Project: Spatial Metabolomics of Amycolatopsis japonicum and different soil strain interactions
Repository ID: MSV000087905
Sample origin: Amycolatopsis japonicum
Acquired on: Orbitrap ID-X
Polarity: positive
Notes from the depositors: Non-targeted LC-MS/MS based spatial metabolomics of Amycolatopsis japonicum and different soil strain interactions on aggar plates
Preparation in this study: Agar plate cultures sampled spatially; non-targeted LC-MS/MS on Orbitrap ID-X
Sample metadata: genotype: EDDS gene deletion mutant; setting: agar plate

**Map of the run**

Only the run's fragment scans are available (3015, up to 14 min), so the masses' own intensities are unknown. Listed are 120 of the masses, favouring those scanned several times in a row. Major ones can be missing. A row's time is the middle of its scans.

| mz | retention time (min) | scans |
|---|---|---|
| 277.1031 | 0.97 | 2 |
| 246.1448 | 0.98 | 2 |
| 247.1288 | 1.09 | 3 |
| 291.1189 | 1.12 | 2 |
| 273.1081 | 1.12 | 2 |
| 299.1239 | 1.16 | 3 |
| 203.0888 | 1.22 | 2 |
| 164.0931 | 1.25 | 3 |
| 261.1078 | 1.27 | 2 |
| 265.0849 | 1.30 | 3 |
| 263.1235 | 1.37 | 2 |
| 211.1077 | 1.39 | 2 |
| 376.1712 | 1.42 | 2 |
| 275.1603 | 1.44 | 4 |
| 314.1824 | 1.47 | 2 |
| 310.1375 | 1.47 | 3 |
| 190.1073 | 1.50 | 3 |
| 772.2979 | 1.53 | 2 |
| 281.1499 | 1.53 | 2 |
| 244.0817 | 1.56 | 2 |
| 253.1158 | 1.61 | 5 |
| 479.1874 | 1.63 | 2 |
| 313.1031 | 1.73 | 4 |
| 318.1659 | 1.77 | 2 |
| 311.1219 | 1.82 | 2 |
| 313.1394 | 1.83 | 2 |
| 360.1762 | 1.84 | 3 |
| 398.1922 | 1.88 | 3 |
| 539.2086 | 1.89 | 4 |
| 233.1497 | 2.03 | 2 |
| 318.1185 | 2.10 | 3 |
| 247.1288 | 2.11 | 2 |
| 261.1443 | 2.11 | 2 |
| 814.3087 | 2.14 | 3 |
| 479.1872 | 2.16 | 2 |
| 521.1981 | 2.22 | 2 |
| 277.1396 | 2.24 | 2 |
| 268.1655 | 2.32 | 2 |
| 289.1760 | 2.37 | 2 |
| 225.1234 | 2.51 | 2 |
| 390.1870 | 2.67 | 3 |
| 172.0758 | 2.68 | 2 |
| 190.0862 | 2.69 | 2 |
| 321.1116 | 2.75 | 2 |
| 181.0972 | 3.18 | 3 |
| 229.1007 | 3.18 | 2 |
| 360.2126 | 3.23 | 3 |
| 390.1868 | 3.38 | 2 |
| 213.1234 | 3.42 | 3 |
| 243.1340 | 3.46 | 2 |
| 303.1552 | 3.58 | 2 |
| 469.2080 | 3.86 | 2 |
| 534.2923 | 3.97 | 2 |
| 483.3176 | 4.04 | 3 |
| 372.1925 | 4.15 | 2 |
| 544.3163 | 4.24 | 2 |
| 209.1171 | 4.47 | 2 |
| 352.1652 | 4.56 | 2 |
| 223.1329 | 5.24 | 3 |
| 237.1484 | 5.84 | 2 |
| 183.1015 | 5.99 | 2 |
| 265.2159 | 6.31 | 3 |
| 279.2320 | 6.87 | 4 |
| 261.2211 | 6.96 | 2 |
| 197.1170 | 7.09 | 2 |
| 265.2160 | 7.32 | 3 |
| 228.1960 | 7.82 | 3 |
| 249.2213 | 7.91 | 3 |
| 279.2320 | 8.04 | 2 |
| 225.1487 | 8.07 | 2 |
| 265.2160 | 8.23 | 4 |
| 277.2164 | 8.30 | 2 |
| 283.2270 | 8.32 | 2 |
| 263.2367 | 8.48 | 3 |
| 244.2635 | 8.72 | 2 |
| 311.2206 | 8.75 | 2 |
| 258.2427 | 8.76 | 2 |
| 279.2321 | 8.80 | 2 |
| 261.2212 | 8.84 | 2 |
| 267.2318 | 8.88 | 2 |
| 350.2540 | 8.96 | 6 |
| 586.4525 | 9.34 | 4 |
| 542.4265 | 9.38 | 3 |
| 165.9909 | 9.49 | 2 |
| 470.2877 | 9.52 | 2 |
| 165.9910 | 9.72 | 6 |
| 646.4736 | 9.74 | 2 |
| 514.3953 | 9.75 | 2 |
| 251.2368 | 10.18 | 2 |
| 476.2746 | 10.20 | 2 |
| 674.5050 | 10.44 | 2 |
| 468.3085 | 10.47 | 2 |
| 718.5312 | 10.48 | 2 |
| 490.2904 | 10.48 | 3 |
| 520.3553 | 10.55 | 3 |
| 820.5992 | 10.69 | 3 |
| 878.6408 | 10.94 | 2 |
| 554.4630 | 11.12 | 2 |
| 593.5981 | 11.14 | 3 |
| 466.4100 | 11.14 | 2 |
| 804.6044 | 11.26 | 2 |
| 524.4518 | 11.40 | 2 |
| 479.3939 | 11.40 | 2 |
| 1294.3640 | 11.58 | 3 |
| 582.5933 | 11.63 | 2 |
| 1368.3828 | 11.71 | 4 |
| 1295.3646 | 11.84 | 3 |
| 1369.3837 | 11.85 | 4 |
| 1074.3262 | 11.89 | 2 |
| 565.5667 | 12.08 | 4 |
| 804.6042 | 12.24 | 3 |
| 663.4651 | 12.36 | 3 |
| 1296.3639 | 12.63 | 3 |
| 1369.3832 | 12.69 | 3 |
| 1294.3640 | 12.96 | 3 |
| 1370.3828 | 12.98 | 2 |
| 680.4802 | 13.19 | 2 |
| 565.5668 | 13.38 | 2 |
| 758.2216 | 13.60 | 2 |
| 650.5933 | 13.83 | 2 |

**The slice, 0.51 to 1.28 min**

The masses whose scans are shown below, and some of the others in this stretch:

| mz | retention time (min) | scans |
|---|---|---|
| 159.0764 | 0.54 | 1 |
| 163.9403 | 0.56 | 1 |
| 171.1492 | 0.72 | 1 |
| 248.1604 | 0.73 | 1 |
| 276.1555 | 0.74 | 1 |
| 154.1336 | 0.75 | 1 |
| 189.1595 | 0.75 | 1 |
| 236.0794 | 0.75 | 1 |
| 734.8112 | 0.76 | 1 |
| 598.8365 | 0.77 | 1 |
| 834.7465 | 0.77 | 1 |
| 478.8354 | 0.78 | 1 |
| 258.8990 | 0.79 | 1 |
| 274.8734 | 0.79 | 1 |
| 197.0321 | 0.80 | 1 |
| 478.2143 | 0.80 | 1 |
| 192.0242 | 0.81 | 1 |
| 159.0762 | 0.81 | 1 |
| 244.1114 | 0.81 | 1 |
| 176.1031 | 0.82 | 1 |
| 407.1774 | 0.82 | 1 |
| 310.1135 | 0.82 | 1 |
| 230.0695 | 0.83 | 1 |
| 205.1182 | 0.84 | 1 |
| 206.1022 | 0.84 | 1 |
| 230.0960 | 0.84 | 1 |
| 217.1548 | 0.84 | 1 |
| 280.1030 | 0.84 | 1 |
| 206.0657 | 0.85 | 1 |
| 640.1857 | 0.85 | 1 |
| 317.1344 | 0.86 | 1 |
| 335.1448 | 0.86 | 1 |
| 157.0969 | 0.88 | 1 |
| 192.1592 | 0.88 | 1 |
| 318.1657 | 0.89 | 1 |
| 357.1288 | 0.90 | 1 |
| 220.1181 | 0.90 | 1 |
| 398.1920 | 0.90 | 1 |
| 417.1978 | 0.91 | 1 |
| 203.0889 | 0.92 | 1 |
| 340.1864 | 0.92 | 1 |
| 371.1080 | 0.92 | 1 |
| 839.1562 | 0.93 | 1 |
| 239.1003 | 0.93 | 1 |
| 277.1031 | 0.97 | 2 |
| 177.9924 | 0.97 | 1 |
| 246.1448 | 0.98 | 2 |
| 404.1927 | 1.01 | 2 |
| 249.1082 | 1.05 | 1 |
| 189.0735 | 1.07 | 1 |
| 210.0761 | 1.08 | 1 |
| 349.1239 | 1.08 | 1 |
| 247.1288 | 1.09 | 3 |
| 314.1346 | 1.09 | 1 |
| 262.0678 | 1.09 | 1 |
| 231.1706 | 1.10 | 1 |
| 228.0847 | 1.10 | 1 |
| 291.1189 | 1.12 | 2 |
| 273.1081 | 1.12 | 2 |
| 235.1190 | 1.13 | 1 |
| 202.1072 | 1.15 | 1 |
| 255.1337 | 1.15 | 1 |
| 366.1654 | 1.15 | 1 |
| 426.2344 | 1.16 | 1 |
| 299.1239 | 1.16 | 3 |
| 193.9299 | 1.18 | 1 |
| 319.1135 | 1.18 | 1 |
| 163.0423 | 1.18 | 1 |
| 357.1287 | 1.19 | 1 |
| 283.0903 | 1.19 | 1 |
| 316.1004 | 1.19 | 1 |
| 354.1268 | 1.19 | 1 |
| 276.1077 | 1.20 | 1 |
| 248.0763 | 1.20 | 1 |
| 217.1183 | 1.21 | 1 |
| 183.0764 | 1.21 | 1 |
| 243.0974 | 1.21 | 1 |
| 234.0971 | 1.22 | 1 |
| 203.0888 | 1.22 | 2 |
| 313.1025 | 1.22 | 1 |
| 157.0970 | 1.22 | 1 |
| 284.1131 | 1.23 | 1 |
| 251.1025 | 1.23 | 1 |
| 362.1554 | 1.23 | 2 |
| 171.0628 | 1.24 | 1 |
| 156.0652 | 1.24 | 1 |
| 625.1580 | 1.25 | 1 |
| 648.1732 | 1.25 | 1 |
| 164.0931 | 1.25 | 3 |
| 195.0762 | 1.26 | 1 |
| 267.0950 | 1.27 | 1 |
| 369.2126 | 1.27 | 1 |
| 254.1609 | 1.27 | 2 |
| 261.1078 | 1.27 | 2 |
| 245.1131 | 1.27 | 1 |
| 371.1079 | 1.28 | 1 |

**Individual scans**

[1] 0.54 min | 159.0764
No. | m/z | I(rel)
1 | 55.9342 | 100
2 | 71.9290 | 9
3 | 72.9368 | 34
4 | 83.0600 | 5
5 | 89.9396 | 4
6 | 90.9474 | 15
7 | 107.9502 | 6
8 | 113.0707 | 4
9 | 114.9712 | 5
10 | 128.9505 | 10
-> Best ion formula, uncertain: C6H11N2O3+. Much of the strong signal is not assigned to this ion.

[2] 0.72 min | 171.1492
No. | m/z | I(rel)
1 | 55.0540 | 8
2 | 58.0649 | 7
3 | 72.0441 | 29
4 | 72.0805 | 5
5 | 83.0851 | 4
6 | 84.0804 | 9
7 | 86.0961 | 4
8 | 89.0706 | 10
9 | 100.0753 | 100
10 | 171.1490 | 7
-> The ion is C9H19N2O+. Confidence 0.98.

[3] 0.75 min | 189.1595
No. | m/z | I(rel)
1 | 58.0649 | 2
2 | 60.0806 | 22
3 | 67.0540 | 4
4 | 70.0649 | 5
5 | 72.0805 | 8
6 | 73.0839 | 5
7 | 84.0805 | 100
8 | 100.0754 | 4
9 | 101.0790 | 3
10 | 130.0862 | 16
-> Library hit: Nepsilon,nepsilon,nepsilon-trimethyllysine; C9H20N2O2; [M+H]+; C[N+](C)(C)CCCCC(N)C(=O)[O-].

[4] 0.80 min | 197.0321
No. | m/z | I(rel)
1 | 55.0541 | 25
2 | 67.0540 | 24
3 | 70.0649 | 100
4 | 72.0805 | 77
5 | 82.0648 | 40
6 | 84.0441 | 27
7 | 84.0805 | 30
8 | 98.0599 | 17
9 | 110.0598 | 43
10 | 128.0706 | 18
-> Best ion formula, uncertain: C6H10KN2O3+. Another ion of the same compound would help confirm this. Confidence 0.85.

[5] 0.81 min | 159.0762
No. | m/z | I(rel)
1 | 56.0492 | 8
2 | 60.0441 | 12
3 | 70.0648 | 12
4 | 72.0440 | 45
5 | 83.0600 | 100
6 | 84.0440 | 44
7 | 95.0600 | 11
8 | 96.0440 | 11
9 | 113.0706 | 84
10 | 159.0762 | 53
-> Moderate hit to 5-hydroxyectoine, CC1=NC(C(=O)O)C(O)CN1; C6H10N2O3 as [M+H]+. The formula is firmer than the structure.

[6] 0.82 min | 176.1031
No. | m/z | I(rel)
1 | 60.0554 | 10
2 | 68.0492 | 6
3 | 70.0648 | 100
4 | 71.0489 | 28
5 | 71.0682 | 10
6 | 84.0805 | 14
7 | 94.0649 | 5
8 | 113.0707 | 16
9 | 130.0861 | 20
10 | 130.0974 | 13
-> Comes out with scan 5, and together they fit one molecule, C6H10N2O3, as [M+H]+ there and [M+NH4]+ here. So this ion is probably C6H14N3O3+.
Possible structures for C6H13N3O3 [M+H]+ (probability): 5-Guanidino-2-hydroxypentanoic acid, N=C(N)NCCCC(O)C(=O)O 0.21; Citrulline, NC(=O)NCCCC(N)C(=O)O 0.14; none of these 0.65

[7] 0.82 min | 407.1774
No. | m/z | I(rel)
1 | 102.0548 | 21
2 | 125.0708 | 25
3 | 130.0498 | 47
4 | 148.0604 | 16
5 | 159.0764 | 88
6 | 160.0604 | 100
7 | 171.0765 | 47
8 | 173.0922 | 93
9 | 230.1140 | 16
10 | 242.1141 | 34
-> Ion C15H27N4O9+, likely [M+H]+ of C15H26N4O9; structure open. Confidence 0.95.
Possible structures for C15H26N4O9 [M+H]+ (probability): CNC(=O)CN(CCN(CCN(CC(=O)O)CC(=O)O)CC(=O)O)CC(=O)O 0.11; none of these 0.89

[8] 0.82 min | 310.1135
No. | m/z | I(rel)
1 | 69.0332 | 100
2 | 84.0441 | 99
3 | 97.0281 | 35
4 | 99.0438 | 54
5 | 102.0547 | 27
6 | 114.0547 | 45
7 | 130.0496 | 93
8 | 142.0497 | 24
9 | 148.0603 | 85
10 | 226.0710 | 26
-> Ion C11H20NO9+, likely [M+H]+ of C11H19NO9; structure open. Confidence 0.99. Likely class: Carboxylic acids and derivatives.
Possible structures for C11H19NO9 [M+H]+ (probability): O=C(O)CCC(NCC(=O)C(O)C(O)C(O)CO)C(=O)O 0.35; none of these 0.65

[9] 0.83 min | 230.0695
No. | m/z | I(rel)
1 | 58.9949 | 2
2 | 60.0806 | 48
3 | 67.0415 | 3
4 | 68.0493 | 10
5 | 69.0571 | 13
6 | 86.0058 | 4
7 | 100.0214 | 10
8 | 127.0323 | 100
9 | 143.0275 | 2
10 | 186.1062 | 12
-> The ion is C6H16NO6S+. This scan alone may not settle the call. Much of the strong signal is not assigned to this ion.

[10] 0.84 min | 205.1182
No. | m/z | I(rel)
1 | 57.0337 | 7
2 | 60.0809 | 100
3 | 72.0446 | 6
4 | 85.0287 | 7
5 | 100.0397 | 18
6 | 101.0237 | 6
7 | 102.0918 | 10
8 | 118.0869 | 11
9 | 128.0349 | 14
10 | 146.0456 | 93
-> The ion is C8H17N2O4+. Confidence 0.98.

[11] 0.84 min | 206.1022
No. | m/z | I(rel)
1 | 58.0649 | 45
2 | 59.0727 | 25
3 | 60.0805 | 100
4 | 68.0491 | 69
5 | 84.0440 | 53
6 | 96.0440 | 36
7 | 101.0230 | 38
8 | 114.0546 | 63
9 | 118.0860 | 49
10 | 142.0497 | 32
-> The ion is C8H16NO5+. Confidence 0.96.

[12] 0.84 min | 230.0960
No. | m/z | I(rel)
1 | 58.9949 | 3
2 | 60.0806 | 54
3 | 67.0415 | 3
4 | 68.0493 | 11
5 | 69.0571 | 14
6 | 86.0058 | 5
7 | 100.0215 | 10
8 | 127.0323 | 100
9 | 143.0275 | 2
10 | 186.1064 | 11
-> [M+H]+, C9H15N3O2S, C[N+](C)(C)C(Cc1c[nH]c(=S)[nH]1)C(=O)[O-], Ergothioneine [level 2]

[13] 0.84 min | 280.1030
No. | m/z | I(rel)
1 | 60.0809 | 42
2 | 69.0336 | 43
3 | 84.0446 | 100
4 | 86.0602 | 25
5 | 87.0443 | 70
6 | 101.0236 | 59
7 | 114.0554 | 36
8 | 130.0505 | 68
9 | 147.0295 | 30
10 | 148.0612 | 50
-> Ion C10H18NO8+, likely [M+H]+ of C10H17NO8; structure open. Confidence 0.95.

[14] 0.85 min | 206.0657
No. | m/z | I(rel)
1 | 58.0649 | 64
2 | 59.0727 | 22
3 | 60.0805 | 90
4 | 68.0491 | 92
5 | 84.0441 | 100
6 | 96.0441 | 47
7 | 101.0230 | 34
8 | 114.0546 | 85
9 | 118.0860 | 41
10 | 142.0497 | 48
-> Ion C7H12NO6+, likely [M+H]+ of C7H11NO6; structure open. Confidence 0.96.
Possible structures for C7H11NO6 [M+H]+ (probability): 2-(carboxymethylamino)pentanedioic acid, O=C(O)CCC(NCC(=O)O)C(=O)O 0.49; none of these 0.51

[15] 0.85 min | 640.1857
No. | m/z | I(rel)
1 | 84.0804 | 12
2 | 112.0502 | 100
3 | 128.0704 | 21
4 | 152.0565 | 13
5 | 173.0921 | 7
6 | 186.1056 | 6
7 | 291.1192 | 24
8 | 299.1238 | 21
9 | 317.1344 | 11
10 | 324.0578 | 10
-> The ion is C22H35N5O15P+. Confidence 0.99.

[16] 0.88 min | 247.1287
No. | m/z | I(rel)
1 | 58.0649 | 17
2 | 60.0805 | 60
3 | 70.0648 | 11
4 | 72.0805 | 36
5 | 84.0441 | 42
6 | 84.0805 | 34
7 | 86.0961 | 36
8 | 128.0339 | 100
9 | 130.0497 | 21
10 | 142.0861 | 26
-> Ion C10H19N2O5+, likely [M+H]+ of C10H18N2O5; structure open. Confidence 0.80.

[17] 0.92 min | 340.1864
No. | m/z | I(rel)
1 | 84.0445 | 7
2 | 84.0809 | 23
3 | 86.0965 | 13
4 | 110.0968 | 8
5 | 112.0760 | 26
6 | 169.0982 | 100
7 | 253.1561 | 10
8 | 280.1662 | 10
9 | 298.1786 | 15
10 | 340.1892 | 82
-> By mass alone: 112.0760 C6H10NO+, 110.0968 C7H12N+, 86.0965 C5H12N+, 84.0809 C5H10N+, 84.0445 C4H6NO+. Often a marker: 84.0809 (lysine or pipecolate immonium); isomers are possible.

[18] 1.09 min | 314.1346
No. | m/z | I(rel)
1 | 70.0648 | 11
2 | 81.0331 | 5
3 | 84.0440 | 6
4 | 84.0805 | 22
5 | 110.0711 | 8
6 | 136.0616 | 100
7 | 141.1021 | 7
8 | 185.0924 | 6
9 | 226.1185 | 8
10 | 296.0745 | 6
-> The ion is C13H20N3O6+. Another ion of the same compound would help confirm this.

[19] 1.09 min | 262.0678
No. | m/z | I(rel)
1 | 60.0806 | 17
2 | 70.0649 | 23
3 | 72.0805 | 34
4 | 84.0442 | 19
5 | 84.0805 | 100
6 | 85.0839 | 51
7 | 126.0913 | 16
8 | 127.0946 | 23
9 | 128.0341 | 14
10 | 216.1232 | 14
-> By mass alone: 84.0805 C5H10N+, 84.0442 C4H6NO+, 72.0805 C4H10N+, 70.0649 C4H8N+, 60.0806 C3H10N+. Often a marker: 84.0805 (lysine or pipecolate immonium), 84.0442 (glutamate or glutamine fragment), 70.0649 (proline immonium); isomers are possible.

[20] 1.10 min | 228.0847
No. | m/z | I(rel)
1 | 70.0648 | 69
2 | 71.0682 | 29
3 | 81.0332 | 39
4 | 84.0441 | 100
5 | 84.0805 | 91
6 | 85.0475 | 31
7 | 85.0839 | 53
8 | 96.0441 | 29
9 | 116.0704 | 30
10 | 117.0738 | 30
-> Best ion formula, uncertain: C8H15NNaO5+. Another ion of the same compound would help confirm this. Confidence 0.85.

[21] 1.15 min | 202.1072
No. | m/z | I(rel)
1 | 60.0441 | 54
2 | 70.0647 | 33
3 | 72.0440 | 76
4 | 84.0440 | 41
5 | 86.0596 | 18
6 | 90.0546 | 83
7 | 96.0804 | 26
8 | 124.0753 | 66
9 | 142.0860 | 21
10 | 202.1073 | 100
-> The ion is C9H16NO4+. Confidence 0.99.

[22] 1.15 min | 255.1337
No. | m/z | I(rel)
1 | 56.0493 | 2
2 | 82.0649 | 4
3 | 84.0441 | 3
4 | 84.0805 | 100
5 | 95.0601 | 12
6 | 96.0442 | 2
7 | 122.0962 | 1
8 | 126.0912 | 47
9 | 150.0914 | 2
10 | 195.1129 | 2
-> Best ion formula, uncertain: C12H19N2O4+. Confidence 0.88.

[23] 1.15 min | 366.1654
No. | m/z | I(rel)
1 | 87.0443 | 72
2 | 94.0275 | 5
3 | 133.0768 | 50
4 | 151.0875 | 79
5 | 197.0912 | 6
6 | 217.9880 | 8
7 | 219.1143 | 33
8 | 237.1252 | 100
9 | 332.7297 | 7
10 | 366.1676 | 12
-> By mass alone: 87.0443 C4H7O2+. Tentative formulas, best first: C13H30NNaO7P+ 0.53. If right, neutral C13H30NO7P, [M+Na]+.

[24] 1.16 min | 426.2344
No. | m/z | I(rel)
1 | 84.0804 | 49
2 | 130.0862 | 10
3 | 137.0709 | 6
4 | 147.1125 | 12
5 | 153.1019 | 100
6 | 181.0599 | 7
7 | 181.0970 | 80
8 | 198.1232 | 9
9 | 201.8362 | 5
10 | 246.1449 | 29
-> By mass alone: 153.1019 C8H13N2O+, 147.1125 C6H15N2O2+, 137.0709 C7H9N2O+, 130.0862 C6H12NO2+, 84.0804 C5H10N+. Often a marker: 84.0804 (lysine or pipecolate immonium); isomers are possible. Tentative formulas, best first: C19H32N5O6+ 0.21.

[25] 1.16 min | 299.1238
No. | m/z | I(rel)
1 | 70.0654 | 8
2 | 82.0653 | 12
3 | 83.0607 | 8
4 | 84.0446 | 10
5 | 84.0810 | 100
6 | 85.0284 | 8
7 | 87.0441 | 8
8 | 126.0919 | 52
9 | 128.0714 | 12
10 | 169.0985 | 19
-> The ion is C13H19N2O6+. Confidence 0.97. Likely class: Carboxylic acids and derivatives. This scan alone may not settle the call.

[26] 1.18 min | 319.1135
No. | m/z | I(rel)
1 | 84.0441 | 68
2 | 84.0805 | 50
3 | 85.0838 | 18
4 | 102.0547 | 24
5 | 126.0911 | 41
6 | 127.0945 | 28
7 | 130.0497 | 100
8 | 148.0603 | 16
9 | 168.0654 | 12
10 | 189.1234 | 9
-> Ion C12H19N2O8+, likely [M+H]+ of C12H18N2O8; structure open. Confidence 0.97.
Possible structures for C12H18N2O8 [M+H]+ (probability): CC(=O)NC(CCC(=O)NC(CCC(=O)O)C(=O)O)C(=O)O (in silico) 0.15; CC(=O)NC(CCC(=O)O)C(=O)NC(CCC(=O)O)C(=O)O 0.07; none of these 0.78

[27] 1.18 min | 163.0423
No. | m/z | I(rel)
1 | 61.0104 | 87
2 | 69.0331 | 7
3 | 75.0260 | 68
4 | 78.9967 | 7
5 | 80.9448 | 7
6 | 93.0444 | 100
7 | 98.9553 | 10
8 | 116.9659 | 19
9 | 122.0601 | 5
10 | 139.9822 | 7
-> Ion C6H11O3S+, likely [M+H]+ of C6H10O3S; structure open. Confidence 0.72.
Possible structures (probability): 5-methylsulfanyl-3-oxopentanoic acid, CSCCC(=O)CC(=O)O as [M+H]+ 0.39; S5-methyl-5-thio-ribose, CSCC1OC(O)C(O)C1O as [M+H-H2O]+ 0.08; 1,2-dihydroxy-5-(methylthio)pent-1-en-3-one, CSCCC(=O)C(O)=CO as [M+H]+ 0.05; none of these 0.48

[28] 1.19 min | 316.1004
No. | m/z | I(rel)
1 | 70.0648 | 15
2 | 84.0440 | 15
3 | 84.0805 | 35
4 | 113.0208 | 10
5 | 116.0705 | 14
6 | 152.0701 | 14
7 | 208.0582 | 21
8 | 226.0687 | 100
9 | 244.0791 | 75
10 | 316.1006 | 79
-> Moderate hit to N-Acetylmuramic Acid, C(C)(=O)NC1C(O)OC(CO)C(O)C1OC(C)C(=O)O; C11H19NO8 as [M+Na]+. The formula is firmer than the structure.

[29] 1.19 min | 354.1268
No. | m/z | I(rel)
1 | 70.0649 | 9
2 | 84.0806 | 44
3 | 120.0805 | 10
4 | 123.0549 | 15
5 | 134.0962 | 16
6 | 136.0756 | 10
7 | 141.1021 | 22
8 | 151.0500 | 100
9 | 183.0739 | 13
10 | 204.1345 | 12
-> By mass alone: 141.1021 C7H13N2O+, 136.0756 C8H10NO+, 134.0962 C9H12N+, 123.0549 C6H7N2O+, 84.0806 C5H10N+. Often a marker: 84.0806 (lysine or pipecolate immonium); isomers are possible.

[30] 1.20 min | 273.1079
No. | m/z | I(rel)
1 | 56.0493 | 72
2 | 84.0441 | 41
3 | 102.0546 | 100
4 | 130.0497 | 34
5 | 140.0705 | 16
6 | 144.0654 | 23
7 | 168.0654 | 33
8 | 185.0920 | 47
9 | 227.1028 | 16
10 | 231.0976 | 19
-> The ion is C11H17N2O6+. Confidence 1.00. Likely class: Carboxylic acids and derivatives.

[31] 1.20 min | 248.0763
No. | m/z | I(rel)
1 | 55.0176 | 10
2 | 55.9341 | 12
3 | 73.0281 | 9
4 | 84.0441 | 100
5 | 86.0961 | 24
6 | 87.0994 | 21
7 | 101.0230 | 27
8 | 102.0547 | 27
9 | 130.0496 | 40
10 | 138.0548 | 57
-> Ion C9H14NO7+, likely [M+H]+ of C9H13NO7; structure open. Confidence 0.99. Likely class: Carboxylic acids and derivatives.
Possible structures for C9H13NO7 [M+H]+ (probability): N(2)-Succinylglutamate, O=C(O)CCC(=O)NC(CCC(=O)O)C(=O)O 0.49; none of these 0.51

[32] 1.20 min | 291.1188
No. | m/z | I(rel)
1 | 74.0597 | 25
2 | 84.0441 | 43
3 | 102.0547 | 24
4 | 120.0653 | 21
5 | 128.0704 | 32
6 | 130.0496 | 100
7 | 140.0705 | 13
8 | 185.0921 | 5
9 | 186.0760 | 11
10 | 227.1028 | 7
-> Ion C11H19N2O7+, likely [M+H]+ of C11H18N2O7; structure open. Confidence 1.00.
Possible structures for C11H18N2O7 [M+H]+ (probability): CC(=O)NC(CCC(=O)NC(C(=O)O)C(C)O)C(=O)O (in silico) 0.13; none of these 0.87

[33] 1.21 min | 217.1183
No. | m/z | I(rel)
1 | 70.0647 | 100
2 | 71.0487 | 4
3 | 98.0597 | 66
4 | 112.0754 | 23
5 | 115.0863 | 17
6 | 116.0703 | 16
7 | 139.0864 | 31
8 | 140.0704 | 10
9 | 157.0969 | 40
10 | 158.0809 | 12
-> Ion C9H17N2O4+, likely [M+H]+ of C9H16N2O4; structure open. Confidence 0.99. Likely class: Carboxylic acids and derivatives.
Possible structures for C9H16N2O4 [M+H]+ (probability): 2,5-Bis(acetylamino)pentanoic acid, CC(=O)NCCCC(NC(C)=O)C(=O)O 0.36; 5-amino-2-(diacetylamino)pentanoic acid, CC(=O)N(C(C)=O)C(CCCN)C(=O)O 0.03; none of these 0.61

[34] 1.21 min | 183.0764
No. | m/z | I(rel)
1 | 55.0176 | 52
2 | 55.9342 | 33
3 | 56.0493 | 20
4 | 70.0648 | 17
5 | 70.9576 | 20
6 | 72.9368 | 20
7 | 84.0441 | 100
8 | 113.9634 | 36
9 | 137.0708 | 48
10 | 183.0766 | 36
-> The ion is C8H11N2O3+. Confidence 1.00.

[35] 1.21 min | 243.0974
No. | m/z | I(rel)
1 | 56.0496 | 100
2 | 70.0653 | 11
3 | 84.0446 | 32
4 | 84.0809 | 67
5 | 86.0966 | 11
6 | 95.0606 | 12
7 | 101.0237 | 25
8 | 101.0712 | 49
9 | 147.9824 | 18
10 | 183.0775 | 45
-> The ion is C10H15N2O5+. Confidence 0.99. Likely class: Carboxylic acids and derivatives.

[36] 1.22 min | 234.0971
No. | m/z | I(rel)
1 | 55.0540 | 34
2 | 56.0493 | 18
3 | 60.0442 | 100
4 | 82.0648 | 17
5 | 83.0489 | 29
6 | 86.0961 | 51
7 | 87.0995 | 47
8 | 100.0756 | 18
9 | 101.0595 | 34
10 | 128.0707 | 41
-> Ion C9H16NO6+, likely [M+H]+ of C9H15NO6; structure open. Confidence 0.97.

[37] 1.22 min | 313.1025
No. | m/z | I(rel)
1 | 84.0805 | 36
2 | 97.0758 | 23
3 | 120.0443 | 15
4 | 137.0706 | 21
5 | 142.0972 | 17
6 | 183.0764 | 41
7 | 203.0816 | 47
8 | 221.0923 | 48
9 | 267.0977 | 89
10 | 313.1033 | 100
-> Best ion formula, uncertain: C13H17N2O7+. Another ion of the same compound would help confirm this. Confidence 0.58.

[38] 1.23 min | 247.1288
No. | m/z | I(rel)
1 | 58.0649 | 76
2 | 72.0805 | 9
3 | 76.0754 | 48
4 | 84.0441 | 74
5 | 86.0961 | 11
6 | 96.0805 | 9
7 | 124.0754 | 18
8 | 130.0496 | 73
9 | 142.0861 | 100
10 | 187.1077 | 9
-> Ion C10H19N2O5+, likely [M+H]+ of C10H18N2O5; structure open. Confidence 1.00. Likely class: Carboxylic acids and derivatives.

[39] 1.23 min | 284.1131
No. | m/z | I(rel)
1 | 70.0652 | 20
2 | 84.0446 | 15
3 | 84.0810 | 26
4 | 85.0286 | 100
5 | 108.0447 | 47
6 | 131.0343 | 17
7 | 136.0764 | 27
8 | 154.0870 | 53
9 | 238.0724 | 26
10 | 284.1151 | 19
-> Best ion formula, uncertain: C13H18NO6+. Confidence 0.65.

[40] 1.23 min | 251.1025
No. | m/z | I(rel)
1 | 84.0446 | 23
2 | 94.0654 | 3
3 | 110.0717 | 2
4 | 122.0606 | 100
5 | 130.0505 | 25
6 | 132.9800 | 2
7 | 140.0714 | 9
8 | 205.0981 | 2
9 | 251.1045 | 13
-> The ion is C12H15N2O4+. Confidence 1.00.

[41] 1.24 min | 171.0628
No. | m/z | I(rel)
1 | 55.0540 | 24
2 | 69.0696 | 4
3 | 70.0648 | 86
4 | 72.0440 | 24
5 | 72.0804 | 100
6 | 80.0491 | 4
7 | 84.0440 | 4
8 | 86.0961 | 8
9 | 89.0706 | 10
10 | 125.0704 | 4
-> By mass alone: 89.0706 C3H9N2O+, 55.0540 C4H7+.

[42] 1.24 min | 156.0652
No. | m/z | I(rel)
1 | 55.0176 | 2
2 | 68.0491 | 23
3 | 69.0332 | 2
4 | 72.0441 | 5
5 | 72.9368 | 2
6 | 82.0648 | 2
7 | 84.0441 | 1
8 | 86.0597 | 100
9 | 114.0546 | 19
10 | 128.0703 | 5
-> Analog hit: 5-aminolevulinic acid | NCC(=O)CCC(=O)O | [M+H-H2O]+ | delta +42.0106 | +C2H2O. (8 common, 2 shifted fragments) Ion formula C7H10NO3+. Suggests an acetyl group added. Treat the relationship as a lead only.

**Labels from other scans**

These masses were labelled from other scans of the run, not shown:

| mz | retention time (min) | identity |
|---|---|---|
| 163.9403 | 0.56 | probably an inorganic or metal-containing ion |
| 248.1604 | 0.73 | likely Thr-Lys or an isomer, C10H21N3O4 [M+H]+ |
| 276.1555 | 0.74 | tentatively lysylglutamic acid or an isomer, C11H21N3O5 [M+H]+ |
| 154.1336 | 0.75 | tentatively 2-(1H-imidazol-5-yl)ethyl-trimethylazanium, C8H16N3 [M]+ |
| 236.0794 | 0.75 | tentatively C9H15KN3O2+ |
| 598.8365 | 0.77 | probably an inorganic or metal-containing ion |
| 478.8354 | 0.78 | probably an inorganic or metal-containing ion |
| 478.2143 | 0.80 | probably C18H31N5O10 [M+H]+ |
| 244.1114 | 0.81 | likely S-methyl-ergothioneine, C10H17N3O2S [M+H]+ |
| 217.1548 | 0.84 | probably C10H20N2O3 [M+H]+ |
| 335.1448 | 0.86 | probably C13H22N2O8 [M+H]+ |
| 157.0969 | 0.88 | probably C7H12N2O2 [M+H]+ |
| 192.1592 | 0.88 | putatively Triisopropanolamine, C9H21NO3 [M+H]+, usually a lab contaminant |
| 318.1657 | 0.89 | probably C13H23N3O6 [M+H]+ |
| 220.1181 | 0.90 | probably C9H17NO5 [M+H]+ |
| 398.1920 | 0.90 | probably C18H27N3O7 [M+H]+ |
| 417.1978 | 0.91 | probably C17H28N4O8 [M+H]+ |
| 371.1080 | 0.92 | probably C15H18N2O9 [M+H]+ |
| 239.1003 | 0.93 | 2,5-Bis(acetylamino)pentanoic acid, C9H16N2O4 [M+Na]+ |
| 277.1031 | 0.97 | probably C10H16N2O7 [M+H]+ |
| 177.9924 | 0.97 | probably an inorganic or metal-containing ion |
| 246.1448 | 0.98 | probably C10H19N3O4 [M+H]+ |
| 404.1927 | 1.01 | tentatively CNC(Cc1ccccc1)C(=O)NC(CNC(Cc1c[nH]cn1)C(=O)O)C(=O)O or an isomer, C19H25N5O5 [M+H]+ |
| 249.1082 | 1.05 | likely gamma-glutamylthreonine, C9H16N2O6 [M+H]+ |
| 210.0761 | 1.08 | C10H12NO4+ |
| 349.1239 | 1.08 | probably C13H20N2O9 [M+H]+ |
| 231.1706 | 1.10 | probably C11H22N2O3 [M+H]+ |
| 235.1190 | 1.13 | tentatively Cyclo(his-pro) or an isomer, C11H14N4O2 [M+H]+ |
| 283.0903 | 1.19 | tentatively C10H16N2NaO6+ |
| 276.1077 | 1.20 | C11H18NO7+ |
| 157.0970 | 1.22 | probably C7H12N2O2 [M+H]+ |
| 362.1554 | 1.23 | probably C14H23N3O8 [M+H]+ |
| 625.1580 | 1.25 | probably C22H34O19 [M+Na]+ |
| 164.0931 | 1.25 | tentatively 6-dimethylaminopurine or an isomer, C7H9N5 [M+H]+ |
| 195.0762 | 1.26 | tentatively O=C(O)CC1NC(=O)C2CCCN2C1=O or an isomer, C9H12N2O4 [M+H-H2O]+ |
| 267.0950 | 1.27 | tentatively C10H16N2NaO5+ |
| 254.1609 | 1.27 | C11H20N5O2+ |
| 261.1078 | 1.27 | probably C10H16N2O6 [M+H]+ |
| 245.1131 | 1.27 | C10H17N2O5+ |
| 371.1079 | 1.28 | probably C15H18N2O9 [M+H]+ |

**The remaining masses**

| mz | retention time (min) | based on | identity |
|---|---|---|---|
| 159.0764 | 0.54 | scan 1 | tentatively C6H11N2O3+ (the spectrum may be mixed) |
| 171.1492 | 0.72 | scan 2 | C9H19N2O+ |
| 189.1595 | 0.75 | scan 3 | putatively Nepsilon,nepsilon,nepsilon-trimethyllysine, C9H20N2O2 [M+H]+ |
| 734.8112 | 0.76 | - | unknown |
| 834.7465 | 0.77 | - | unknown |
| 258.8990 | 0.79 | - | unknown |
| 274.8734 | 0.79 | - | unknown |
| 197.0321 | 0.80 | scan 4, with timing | probably [M+K]+ of the molecule that gives 159.0762 (tentatively 5-hydroxyectoine or an isomer) |
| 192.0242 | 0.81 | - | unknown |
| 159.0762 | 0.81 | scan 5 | tentatively 5-hydroxyectoine or an isomer, C6H10N2O3 [M+H]+ |
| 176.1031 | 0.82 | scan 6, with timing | probably [M+NH4]+ of the molecule that gives 159.0762 (tentatively 5-hydroxyectoine or an isomer) |
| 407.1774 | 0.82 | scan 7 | probably C15H26N4O9 [M+H]+ |
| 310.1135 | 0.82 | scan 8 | probably C11H19NO9 [M+H]+ |
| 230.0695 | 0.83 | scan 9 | probably C6H16NO6S+ (the spectrum may be mixed) |
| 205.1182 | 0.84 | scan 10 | C8H17N2O4+ |
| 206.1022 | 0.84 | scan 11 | C8H16NO5+ |
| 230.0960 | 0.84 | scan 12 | putatively Ergothioneine, C9H15N3O2S [M+H]+ |
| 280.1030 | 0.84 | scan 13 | probably C10H17NO8 [M+H]+ |
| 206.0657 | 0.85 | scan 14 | probably C7H11NO6 [M+H]+ |
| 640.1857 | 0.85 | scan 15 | C22H35N5O15P+ |
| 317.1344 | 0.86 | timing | probably [M+H-H2O]+ of the molecule that gives 335.1448 (C13H22N2O8) |
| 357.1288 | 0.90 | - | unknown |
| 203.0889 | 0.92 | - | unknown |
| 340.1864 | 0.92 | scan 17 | unknown |
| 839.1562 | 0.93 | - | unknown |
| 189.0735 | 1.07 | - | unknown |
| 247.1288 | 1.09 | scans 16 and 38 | probably C10H18N2O5 [M+H]+ |
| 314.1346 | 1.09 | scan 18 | probably C13H20N3O6+ |
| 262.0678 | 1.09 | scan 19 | unknown |
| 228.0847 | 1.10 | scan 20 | tentatively C8H15NNaO5+ |
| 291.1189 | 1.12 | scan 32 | probably C11H18N2O7 [M+H]+ |
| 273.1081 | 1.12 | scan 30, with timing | probably [M+H-H2O]+ of the molecule that gives 291.1189 (C11H18N2O7) |
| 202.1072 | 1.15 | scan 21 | C9H16NO4+ |
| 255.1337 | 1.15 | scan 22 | tentatively C12H19N2O4+ |
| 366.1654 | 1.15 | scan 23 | unknown |
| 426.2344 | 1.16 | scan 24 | unknown |
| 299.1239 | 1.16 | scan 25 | probably C13H19N2O6+ |
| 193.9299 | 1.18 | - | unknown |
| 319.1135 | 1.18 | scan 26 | probably C12H18N2O8 [M+H]+ |
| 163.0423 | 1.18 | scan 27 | probably C6H10O3S [M+H]+ |
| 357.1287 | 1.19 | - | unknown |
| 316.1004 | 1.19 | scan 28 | tentatively N-Acetylmuramic Acid or an isomer, C11H19NO8 [M+Na]+ |
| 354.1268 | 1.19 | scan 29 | unknown |
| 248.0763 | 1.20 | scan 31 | probably C9H13NO7 [M+H]+ |
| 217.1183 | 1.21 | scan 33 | probably C9H16N2O4 [M+H]+ |
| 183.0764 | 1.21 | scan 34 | C8H11N2O3+ |
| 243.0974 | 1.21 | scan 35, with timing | probably [M+H-H2O]+ of the molecule that gives 261.1078 (C10H16N2O6) |
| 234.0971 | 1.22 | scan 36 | probably C9H15NO6 [M+H]+ |
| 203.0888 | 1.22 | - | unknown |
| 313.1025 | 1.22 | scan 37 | tentatively C13H17N2O7+ |
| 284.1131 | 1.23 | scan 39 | tentatively C13H18NO6+ |
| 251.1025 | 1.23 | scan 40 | C12H15N2O4+ |
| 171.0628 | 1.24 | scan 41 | unknown |
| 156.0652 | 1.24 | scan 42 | C7H10NO3+ |
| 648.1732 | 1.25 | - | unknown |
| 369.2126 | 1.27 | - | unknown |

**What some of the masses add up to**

- At 0.81 min, 3 masses probably come from one molecule, tentatively 5-hydroxyectoine or an isomer (C6H10N2O3): 159.0762 [M+H]+, 176.1031 [M+NH4]+ and 197.0321 [M+K]+.
- At 0.86 min, 2 masses probably come from one molecule, C13H22N2O8: 335.1448 [M+H]+ and 317.1344 [M+H-H2O]+.
- At 1.12 min, 2 masses probably come from one molecule, C11H18N2O7: 291.1189 [M+H]+ and 273.1081 [M+H-H2O]+.
- At 1.27 min, 2 masses probably come from one molecule, C10H16N2O6: 261.1078 [M+H]+ and 243.0974 [M+H-H2O]+.